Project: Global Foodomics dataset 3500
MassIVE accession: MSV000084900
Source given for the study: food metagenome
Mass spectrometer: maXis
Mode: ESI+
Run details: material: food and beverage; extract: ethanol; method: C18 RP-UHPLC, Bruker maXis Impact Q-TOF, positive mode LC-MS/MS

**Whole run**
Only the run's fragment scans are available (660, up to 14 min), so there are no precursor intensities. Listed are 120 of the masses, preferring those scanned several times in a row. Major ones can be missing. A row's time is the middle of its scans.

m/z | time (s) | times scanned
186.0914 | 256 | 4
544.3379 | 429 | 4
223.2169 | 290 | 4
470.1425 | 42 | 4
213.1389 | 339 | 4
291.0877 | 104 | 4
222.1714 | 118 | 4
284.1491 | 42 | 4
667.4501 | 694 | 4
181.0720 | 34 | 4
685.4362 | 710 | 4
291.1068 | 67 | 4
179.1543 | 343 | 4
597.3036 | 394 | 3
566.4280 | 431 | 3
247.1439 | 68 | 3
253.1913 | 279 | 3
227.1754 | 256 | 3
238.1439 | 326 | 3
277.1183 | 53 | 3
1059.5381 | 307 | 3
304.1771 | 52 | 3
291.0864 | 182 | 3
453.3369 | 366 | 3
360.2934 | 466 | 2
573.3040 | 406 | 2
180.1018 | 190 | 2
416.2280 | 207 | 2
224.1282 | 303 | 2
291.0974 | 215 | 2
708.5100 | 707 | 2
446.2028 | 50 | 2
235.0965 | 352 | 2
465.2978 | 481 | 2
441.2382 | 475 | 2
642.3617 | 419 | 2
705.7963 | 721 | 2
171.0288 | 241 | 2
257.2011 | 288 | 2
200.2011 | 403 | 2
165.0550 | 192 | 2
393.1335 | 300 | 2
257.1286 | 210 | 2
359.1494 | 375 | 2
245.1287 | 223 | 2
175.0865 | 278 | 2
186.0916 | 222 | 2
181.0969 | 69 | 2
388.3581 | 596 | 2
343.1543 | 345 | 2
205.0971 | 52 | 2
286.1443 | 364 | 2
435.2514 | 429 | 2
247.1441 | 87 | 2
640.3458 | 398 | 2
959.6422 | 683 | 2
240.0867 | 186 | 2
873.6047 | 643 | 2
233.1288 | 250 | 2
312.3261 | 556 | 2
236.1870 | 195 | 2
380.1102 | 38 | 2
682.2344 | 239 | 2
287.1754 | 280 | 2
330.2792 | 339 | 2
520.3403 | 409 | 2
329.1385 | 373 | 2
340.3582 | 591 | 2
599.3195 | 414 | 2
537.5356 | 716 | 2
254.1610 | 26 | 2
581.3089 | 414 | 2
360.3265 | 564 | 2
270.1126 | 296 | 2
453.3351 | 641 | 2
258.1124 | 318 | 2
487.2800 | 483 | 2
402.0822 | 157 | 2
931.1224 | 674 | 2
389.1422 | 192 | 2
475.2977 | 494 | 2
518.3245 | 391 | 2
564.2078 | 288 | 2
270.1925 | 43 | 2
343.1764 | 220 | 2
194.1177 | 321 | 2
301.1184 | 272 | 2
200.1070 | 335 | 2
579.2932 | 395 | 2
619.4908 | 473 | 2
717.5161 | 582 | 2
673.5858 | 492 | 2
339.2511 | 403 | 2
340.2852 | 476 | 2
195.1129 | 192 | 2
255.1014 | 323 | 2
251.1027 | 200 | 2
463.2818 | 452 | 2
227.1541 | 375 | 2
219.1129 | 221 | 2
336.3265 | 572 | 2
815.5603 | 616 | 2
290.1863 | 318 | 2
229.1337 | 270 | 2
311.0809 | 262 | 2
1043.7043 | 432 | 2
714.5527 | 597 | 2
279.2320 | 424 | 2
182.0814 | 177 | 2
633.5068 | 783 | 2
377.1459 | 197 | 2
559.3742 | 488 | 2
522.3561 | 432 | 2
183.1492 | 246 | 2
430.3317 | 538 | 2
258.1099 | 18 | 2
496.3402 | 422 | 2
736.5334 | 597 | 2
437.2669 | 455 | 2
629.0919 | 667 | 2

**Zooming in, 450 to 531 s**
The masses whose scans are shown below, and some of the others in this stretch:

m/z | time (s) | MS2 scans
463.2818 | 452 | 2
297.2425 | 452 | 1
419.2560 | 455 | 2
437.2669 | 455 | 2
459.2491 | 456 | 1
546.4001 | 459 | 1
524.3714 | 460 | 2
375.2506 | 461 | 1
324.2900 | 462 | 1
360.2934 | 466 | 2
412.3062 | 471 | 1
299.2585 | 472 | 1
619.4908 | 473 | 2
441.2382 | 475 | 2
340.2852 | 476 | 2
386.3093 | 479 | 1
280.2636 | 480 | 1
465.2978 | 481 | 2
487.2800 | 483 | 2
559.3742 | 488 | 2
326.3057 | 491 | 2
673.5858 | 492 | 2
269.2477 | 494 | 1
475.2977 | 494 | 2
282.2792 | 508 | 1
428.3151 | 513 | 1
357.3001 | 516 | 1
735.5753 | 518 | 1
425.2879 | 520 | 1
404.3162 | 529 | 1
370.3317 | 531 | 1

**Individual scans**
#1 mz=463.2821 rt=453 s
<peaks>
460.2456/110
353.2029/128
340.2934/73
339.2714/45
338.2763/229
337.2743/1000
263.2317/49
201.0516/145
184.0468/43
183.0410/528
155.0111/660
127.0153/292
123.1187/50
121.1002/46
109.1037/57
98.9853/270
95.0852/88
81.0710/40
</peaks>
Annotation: C23H44O7P+; most likely C23H43O7P as [M+H]+. No structure assigned. Likely class: Glycerophospholipids. A better scan would help confirm this.
Peak formulas, by exact mass: 95.0852 C7H11+; 127.0153 C2H8O4P+; 155.0111 C3H8O5P+; 183.0410 C5H12O5P+; 201.0516 C5H14O6P+; 337.2743 C21H37O3+ loss of C2H7O4P
Chance of each structure for C23H43O7P [M+H]+: 45% CCCCCC=CCC=CCCCCCCCC(=O)OCC(O)COP(=O)(O)OCC; 4% CCCCCC=CCC=CCCCCCCCC(=O)OCC(O)COP(=O)(OC)OC (in silico); 3% CCCCCC=CCC=CCCCCCCCC(=O)OC(CO)COP(=O)(O)OCC (in silico); 48% something else

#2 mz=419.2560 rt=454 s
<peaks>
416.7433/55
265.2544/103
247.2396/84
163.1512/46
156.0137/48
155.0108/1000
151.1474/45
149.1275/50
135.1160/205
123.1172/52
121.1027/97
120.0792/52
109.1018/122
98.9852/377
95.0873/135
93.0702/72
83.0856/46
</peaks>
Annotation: Best ion formula, uncertain: C23H40KO4+. This ion alone may not settle the call.
Peak formulas, by exact mass: 83.0856 C6H11+; 93.0702 C7H9+; 98.9852 C2H4KO2+; 109.1018 C8H13+; 123.1172 C9H15+; 151.1474 C11H19+; 155.0108 C5H8KO3+

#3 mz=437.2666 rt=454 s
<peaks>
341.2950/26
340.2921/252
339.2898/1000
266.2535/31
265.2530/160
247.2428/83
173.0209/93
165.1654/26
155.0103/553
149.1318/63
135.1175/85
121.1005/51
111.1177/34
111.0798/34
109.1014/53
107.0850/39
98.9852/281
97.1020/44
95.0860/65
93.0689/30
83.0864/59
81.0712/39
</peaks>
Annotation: C21H41O7P, seen as [M+H]+: LPA 18:1. Double-bond position and branching are not determined. Class: lysophosphatidic acid.
Peak formulas, by exact mass: 83.0864 C6H11+; 95.0860 C7H11+; 97.1020 C7H13+; 98.9852 H4O4P+; 107.0850 C8H11+; 109.1014 C8H13+; 111.0798 C7H11O+; 111.1177 C8H15+; 121.1005 C9H13+; 135.1175 C10H15+; 149.1318 C11H17+; 155.0103 C3H8O5P+; 173.0209 C3H10O6P+; 247.2428 C18H31+; 265.2530 C18H33O+ loss of C3H9O6P; 339.2898 C21H39O3+ loss of H3PO4

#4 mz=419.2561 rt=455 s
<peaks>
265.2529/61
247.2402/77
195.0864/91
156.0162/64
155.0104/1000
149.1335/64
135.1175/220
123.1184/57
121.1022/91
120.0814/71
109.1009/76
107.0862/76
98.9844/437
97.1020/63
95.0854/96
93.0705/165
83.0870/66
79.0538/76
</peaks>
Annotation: Comes out with scan 3, and the two masses fit one molecule, C21H41O7P, as [M+H]+ there and [M+H-H2O]+ here. The ion is then C21H40O6P+.
Peak formulas, by exact mass: 79.0538 C6H7+; 93.0705 C7H9+; 95.0854 C7H11+; 97.1020 C7H13+; 98.9844 H4O4P+; 107.0862 C8H11+; 109.1009 C8H13+; 121.1022 C9H13+; 135.1175 C10H15+; 149.1335 C11H17+; 155.0104 C3H8O5P+; 265.2529 C18H33O+ loss of C3H7O5P

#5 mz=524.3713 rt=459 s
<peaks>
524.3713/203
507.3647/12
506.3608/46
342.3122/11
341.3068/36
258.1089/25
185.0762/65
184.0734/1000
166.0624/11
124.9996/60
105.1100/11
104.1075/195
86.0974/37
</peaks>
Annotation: LPC 18:0, C26H54NO7P, [M+H]+; lysophosphatidylcholine by its class-specific fragments.
Peak formulas, by exact mass: 104.1075 C5H14NO+; 124.9996 C2H6O4P+; 184.0734 C5H15NO4P+; 506.3608 C26H53NO6P+ loss of H2O; 524.3713 precursor

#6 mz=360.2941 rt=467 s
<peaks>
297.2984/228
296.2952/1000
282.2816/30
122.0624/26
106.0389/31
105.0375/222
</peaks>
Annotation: C20H42NO2S+; most likely C20H41NO2S as [M+H]+. No structure assigned.
Peak formulas, by exact mass: 105.0375 C4H9OS+; 296.2952 C19H38NO+ loss of CH4OS

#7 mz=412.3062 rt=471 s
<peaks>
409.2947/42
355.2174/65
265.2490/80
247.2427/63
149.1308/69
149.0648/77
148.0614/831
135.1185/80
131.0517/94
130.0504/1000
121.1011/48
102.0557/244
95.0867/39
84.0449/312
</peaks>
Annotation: A weak lead: FA 18:1 amide of glutamic acid, C23H41NO5, [M+H]+.
Peak formulas, by exact mass: 84.0449 C4H6NO+; 102.0557 C4H8NO2+; 121.1011 C9H13+; 130.0504 C5H8NO3+; 148.0614 C5H10NO4+; 247.2427 C18H31+ loss of C5H11NO5

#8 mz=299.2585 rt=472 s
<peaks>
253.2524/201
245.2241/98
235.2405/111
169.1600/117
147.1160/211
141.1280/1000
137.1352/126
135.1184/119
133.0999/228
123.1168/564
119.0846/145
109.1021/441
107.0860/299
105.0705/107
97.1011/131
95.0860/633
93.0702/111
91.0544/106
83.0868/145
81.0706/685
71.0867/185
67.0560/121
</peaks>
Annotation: Tentatively 10-Oxooctadecanoic acid, CCCCCCCCC(=O)CCCCCCCCC(=O)O (C18H34O3, [M+H]+).
Peak formulas, by exact mass: 81.0706 C6H9+; 91.0544 C7H7+; 93.0702 C7H9+; 95.0860 C7H11+; 97.1011 C7H13+; 105.0705 C8H9+; 107.0860 C8H11+; 109.1021 C8H13+ loss of C10H22O3; 123.1168 C9H15+ loss of C9H20O3; 141.1280 C9H17O+ loss of C9H18O2; 253.2524 C17H33O+ loss of CH2O2
Chance of each structure for C18H34O3 [M+H]+: 65% 10-Oxooctadecanoic acid, CCCCCCCCC(=O)CCCCCCCCC(=O)O; 35% something else

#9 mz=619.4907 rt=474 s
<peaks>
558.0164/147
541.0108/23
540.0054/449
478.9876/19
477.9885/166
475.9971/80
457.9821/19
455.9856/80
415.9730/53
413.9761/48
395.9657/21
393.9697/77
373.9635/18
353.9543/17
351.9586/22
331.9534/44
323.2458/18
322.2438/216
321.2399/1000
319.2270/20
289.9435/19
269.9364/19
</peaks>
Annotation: Appears at about the same time as scan 8, and together they fit one molecule, C18H34O3, as [M+H]+ there and [2M+Na]+ here. That would make the ion C36H68NaO6+.
Peak formulas, by exact mass: 321.2399 C18H34NaO3+

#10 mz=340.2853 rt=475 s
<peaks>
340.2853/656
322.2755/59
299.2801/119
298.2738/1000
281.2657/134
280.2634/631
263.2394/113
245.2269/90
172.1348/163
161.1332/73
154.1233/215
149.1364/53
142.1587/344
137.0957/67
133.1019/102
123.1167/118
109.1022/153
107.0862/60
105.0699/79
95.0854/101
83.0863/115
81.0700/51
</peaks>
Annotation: C20H38NO3+; most likely C20H37NO3 as [M+H]+. No structure assigned.
Peak formulas, by exact mass: 81.0700 C6H9+; 83.0863 C6H11+; 95.0854 C7H11+; 105.0699 C8H9+; 107.0862 C8H11+; 109.1022 C8H13+; 123.1167 C9H15+; 133.1019 C10H13+; 137.0957 C9H13O+; 142.1587 C9H20N+ loss of C11H18O3; 154.1233 C9H16NO+ loss of C11H22O2; 161.1332 C12H17+; 245.2269 C18H29+; 280.2634 C18H34NO+ loss of C2H4O2; 298.2738 C18H36NO2+ loss of C2H2O; 322.2755 C20H36NO2+ loss of H2O; 340.2853 precursor

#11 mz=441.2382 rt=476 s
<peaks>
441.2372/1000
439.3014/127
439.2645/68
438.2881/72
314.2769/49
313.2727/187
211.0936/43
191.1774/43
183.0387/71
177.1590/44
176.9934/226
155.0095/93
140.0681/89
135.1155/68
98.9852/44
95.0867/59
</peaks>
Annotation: Best ion formula, uncertain: C21H39NaO6P+.

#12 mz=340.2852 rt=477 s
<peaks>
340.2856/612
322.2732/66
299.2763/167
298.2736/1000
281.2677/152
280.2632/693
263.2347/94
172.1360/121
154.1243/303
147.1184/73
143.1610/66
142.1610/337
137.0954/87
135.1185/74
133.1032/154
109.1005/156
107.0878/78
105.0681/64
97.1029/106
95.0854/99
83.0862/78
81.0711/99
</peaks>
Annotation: Ion formula C20H38NO3+; adduct and structure open. A better scan would help confirm this.
Peak formulas, by exact mass: 83.0862 C6H11+; 95.0854 C7H11+; 109.1005 C8H13+; 137.0954 C9H13O+; 280.2632 C18H34NO+ loss of C2H4O2; 298.2736 C18H36NO2+ loss of C2H2O; 340.2856 precursor

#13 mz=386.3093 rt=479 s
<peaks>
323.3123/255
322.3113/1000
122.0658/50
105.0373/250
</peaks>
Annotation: C22H44NO2S+; most likely C22H43NO2S as [M+H]+. No structure assigned.
Peak formulas, by exact mass: 105.0373 C4H9OS+; 322.3113 C21H40NO+ loss of CH4OS
Chance of each structure for C22H43NO2S [M+H]+: 19% CCCCCCCCC=CCCCCCCCC(=O)NCCCS(C)=O (in silico); 81% something else

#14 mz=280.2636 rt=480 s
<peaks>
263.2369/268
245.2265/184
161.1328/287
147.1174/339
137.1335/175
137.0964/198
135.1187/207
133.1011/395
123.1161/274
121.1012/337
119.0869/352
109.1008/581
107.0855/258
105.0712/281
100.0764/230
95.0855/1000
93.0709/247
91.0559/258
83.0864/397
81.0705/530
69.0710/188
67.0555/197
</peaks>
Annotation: Probably FA 18:2 amide, C18H33NO, as [M+H]+.
Peak formulas, by exact mass: 69.0710 C5H9+; 81.0705 C6H9+ loss of C12H25NO; 83.0864 C6H11+ loss of C12H23NO; 93.0709 C7H9+ loss of C11H25NO; 95.0855 C7H11+ loss of C11H23NO; 100.0764 C5H10NO+ loss of C13H24; 107.0855 C8H11+ loss of C10H23NO; 109.1008 C8H13+ loss of C10H21NO; 121.1012 C9H13+ loss of C9H21NO; 123.1161 C9H15+ loss of C9H19NO; 133.1011 C10H13+; 137.0964 C9H13O+ loss of C9H21N; 137.1335 C10H17+ loss of C8H17NO; 147.1174 C11H15+; 245.2265 C18H29+ loss of H2O + NH3; 263.2369 C18H31O+ loss of NH3

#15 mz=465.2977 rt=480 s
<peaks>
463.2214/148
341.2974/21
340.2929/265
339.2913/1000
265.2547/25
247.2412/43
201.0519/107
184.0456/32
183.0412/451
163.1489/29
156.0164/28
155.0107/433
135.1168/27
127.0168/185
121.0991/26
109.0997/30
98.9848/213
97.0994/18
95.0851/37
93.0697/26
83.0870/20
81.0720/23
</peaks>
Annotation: C23H46O7P+; most likely C23H45O7P as [M+H]+. No structure assigned.

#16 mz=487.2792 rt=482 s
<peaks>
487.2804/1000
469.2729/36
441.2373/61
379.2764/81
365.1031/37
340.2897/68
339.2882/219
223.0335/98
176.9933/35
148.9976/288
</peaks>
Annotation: Elutes with scan 15, and the two masses fit one molecule, C23H45O7P, as [M+H]+ there and [M+Na]+ here. That would make the ion C23H45NaO7P+.
Peak formulas, by exact mass: 148.9976 C2H7NaO4P+; 176.9933 C3H7NaO5P+; 223.0335 C5H13NaO6P+; 339.2882 C19H40NaO3+ loss of C4H5O4P; 441.2373 C21H39NaO6P+ loss of C2H6O; 487.2804 precursor
Chance of each structure for C23H45O7P [M+Na]+: 45% CCCCCCCCC=CCCCCCCCC(=O)OCC(O)COP(=O)(O)OCC; 25% CCCCCCCCC=CCCCCCCCC(=O)OCC(O)COP(=O)(OC)OC; 30% something else

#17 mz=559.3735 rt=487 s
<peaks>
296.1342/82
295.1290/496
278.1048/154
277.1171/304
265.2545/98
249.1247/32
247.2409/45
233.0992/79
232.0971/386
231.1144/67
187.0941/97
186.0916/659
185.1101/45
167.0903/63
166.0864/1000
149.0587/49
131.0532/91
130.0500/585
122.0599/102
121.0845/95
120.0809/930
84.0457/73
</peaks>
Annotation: Ion formula C32H51N2O6+; adduct and structure open. Likely class: Carboxylic acids and derivatives.
Peak formulas, by exact mass: 120.0809 C8H10N+; 122.0599 C7H8NO+; 130.0500 C5H8NO3+; 166.0864 C9H12NO2+; 186.0916 C12H12NO+; 232.0971 C13H14NO3+; 278.1048 C17H14N2O2+•; 295.1290 C14H19N2O5+

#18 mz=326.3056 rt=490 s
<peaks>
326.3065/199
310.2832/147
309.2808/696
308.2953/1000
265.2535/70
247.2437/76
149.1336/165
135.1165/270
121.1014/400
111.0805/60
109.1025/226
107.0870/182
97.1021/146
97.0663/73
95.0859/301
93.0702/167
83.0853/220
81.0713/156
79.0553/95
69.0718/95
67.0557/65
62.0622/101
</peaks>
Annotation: A weak lead: NAE 18:1, C20H39NO2, [M+H]+.
Peak formulas, by exact mass: 79.0553 C6H7+; 83.0853 C6H11+; 93.0702 C7H9+; 95.0859 C7H11+; 97.1021 C7H13+; 111.0805 C7H11O+; 121.1014 C9H13+; 135.1165 C10H15+; 149.1336 C11H17+; 265.2535 C18H33O+ loss of C2H7NO; 308.2953 C20H38NO+ loss of H2O; 326.3065 precursor

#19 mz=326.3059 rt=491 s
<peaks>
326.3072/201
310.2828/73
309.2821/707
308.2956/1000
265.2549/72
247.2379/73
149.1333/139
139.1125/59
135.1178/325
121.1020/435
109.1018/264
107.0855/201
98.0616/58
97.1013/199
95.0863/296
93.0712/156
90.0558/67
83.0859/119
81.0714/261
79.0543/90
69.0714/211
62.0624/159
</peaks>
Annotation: A weak lead: NAE 18:1, C20H39NO2, [M+H]+.
Peak formulas, by exact mass: 79.0543 C6H7+; 83.0859 C6H11+; 90.0558 C3H8NO2+; 95.0863 C7H11+; 97.1013 C7H13+; 107.0855 C8H11+; 109.1018 C8H13+; 121.1020 C9H13+; 135.1178 C10H15+; 139.1125 C9H15O+ loss of C11H25NO; 149.1333 C11H17+; 308.2956 C20H38NO+ loss of H2O; 326.3072 precursor

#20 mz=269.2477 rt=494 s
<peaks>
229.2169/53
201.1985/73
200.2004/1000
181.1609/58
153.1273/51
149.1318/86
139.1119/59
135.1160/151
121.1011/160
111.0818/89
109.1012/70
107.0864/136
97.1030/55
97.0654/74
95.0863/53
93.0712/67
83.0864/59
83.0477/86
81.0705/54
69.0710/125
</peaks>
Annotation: C17H33O2+; most likely C17H32O2 as [M+H]+. No structure assigned. Much of the strong signal is not assigned to this ion.

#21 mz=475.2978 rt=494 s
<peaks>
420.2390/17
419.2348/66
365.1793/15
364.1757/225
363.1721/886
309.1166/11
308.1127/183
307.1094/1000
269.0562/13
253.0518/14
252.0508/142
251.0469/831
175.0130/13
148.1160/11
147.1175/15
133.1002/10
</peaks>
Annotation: C28H44O4P+; most likely C28H43O4P as [M+H]+. No structure assigned.
Peak formulas, by exact mass: 251.0469 C12H12O4P+; 307.1094 C16H20O4P+ loss of C12H24; 363.1721 C20H28O4P+ loss of C8H16; 419.2348 C24H36O4P+ loss of C4H8

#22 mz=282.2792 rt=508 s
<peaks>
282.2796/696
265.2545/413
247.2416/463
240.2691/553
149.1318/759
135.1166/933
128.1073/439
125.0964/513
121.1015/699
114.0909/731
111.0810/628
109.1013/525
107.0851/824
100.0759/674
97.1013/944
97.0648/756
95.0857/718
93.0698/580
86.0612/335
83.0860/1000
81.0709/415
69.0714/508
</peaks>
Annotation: A weak lead: FA 18:1 amide, C18H35NO, [M+H]+.
Peak formulas, by exact mass: 81.0709 C6H9+; 83.0860 C6H11+ loss of C12H25NO; 93.0698 C7H9+; 95.0857 C7H11+ loss of C11H25NO; 97.0648 C6H9O+ loss of C12H27N; 97.1013 C7H13+ loss of C11H23NO; 100.0759 C5H10NO+ loss of C13H26; 107.0851 C8H11+; 109.1013 C8H13+ loss of C10H23NO; 111.0810 C7H11O+ loss of C11H25N; 114.0909 C6H12NO+ loss of C12H24; 121.1015 C9H13+; 125.0964 C8H13O+ loss of C10H23N; 128.1073 C7H14NO+ loss of C11H22; 135.1166 C10H15+; 149.1318 C11H17+; 240.2691 C16H34N+ loss of C2H2O; 247.2416 C18H31+ loss of H2O + NH3; 282.2796 precursor

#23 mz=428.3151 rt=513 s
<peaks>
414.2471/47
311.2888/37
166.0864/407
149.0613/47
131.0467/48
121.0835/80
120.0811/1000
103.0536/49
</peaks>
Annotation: C27H42NO3+; most likely C27H41NO3 as [M+H]+. No structure assigned.
Peak formulas, by exact mass: 103.0536 C8H7+; 120.0811 C8H10N+; 166.0864 C9H12NO2+

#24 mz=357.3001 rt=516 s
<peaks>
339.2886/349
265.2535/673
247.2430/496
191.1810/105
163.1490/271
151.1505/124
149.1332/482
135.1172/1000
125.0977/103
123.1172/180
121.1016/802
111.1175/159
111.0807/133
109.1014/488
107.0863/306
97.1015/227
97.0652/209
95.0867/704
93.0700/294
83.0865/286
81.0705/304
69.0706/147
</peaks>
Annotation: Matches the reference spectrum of MG 18:1: C21H40O4, ion [M+H]+. Double-bond position and branching are not determined.
Peak formulas, by exact mass: 81.0705 C6H9+; 83.0865 C6H11+; 93.0700 C7H9+; 95.0867 C7H11+; 97.0652 C6H9O+; 97.1015 C7H13+; 107.0863 C8H11+; 109.1014 C8H13+; 111.0807 C7H11O+; 111.1175 C8H15+; 121.1016 C9H13+; 123.1172 C9H15+; 135.1172 C10H15+; 149.1332 C11H17+; 163.1490 C12H19+; 247.2430 C18H31+; 265.2535 C18H33O+ loss of C3H8O3; 339.2886 C21H39O3+ loss of H2O

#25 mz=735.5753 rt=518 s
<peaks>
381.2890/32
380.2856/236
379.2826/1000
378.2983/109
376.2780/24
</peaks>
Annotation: Appears at about the same time as scan 24, and the two masses fit one molecule, C21H40O4, as [M+H]+ there and [2M+Na]+ here. The ion is then C42H80NaO8+.
Peak formulas, by exact mass: 379.2826 C21H40NaO4+

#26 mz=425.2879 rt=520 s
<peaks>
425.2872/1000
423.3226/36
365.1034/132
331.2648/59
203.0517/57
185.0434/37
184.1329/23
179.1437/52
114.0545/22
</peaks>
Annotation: Best ion formula, uncertain: C22H42NaO6+. This ion alone may not settle the call.

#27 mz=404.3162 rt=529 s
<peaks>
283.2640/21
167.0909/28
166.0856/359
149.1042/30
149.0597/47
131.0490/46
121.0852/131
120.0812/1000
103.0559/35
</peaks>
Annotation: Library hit: Phe-C16:0; C25H41NO3; [M+H]+; CCCCCCCCCCCCCCCC(=O)NC(Cc1ccccc1)C(=O)O. Could also be FA 16:0 amide of phenylalanine.
Peak formulas, by exact mass: 120.0812 C8H10N+; 131.0490 C9H7O+; 149.0597 C9H9O2+; 166.0856 C9H12NO2+

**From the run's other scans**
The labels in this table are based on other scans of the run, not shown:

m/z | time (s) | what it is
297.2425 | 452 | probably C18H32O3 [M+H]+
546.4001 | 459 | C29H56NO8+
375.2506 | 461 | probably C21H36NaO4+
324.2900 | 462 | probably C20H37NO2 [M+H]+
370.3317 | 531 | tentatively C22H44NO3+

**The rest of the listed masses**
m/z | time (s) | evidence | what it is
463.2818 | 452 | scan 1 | probably C23H43O7P [M+H]+
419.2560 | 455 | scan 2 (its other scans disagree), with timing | tentatively C23H40KO4+, though it may just be [M+H-H2O]+ of the molecule that gives 437.2669 (putatively LPA 18:1)
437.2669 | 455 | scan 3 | putatively LPA 18:1, C21H41O7P [M+H]+
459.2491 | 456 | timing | probably [M+Na]+ of the molecule that gives 437.2669 (putatively LPA 18:1)
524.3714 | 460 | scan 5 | LPC 18:0, C26H54NO7P [M+H]+
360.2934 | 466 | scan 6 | probably C20H41NO2S [M+H]+
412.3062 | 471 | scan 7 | tentatively FA 18:1 amide of glutamic acid, C23H41NO5 [M+H]+
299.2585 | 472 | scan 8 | tentatively 10-Oxooctadecanoic acid, C18H34O3 [M+H]+
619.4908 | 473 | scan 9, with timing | probably [2M+Na]+ of the molecule that gives 299.2585 (tentatively 10-Oxooctadecanoic acid)
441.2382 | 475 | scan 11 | tentatively C21H39NaO6P+
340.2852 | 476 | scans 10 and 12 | probably C20H37NO3 [M+H]+
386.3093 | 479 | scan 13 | probably C22H43NO2S [M+H]+
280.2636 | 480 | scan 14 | likely FA 18:2 amide, C18H33NO [M+H]+
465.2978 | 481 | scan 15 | probably C23H45O7P [M+H]+
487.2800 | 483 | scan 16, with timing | probably [M+Na]+ of the molecule that gives 465.2978 (C23H45O7P)
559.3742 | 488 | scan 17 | C32H51N2O6+
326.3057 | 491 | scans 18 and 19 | tentatively NAE 18:1, C20H39NO2 [M+H]+
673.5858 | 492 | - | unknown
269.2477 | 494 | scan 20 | probably C17H32O2 [M+H]+ (the spectrum may be mixed)
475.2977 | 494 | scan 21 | probably C28H43O4P [M+H]+
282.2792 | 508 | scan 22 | tentatively FA 18:1 amide, C18H35NO [M+H]+, usually a lab contaminant
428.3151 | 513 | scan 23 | probably C27H41NO3 [M+H]+
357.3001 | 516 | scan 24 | putatively MG 18:1, C21H40O4 [M+H]+
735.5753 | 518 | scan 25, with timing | probably [2M+Na]+ of the molecule that gives 357.3001 (putatively MG 18:1)
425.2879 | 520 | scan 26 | tentatively C22H42NaO6+
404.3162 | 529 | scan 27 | putatively Phe-C16:0 or an isomer, C25H41NO3 [M+H]+

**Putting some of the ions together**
- At 455 s, 2 masses probably come from one molecule, putatively LPA 18:1 (C21H41O7P): 437.2669 [M+H]+ and 459.2491 [M+Na]+.
- At 472 s, 2 masses probably come from one molecule, tentatively 10-Oxooctadecanoic acid (C18H34O3): 299.2585 [M+H]+ and 619.4908 [2M+Na]+.
- At 481 s, 2 masses probably come from one molecule, C23H45O7P: 465.2978 [M+H]+ and 487.2800 [M+Na]+.
- At 516 s, 2 masses probably come from one molecule, putatively MG 18:1 (C21H40O4): 357.3001 [M+H]+ and 735.5753 [2M+Na]+.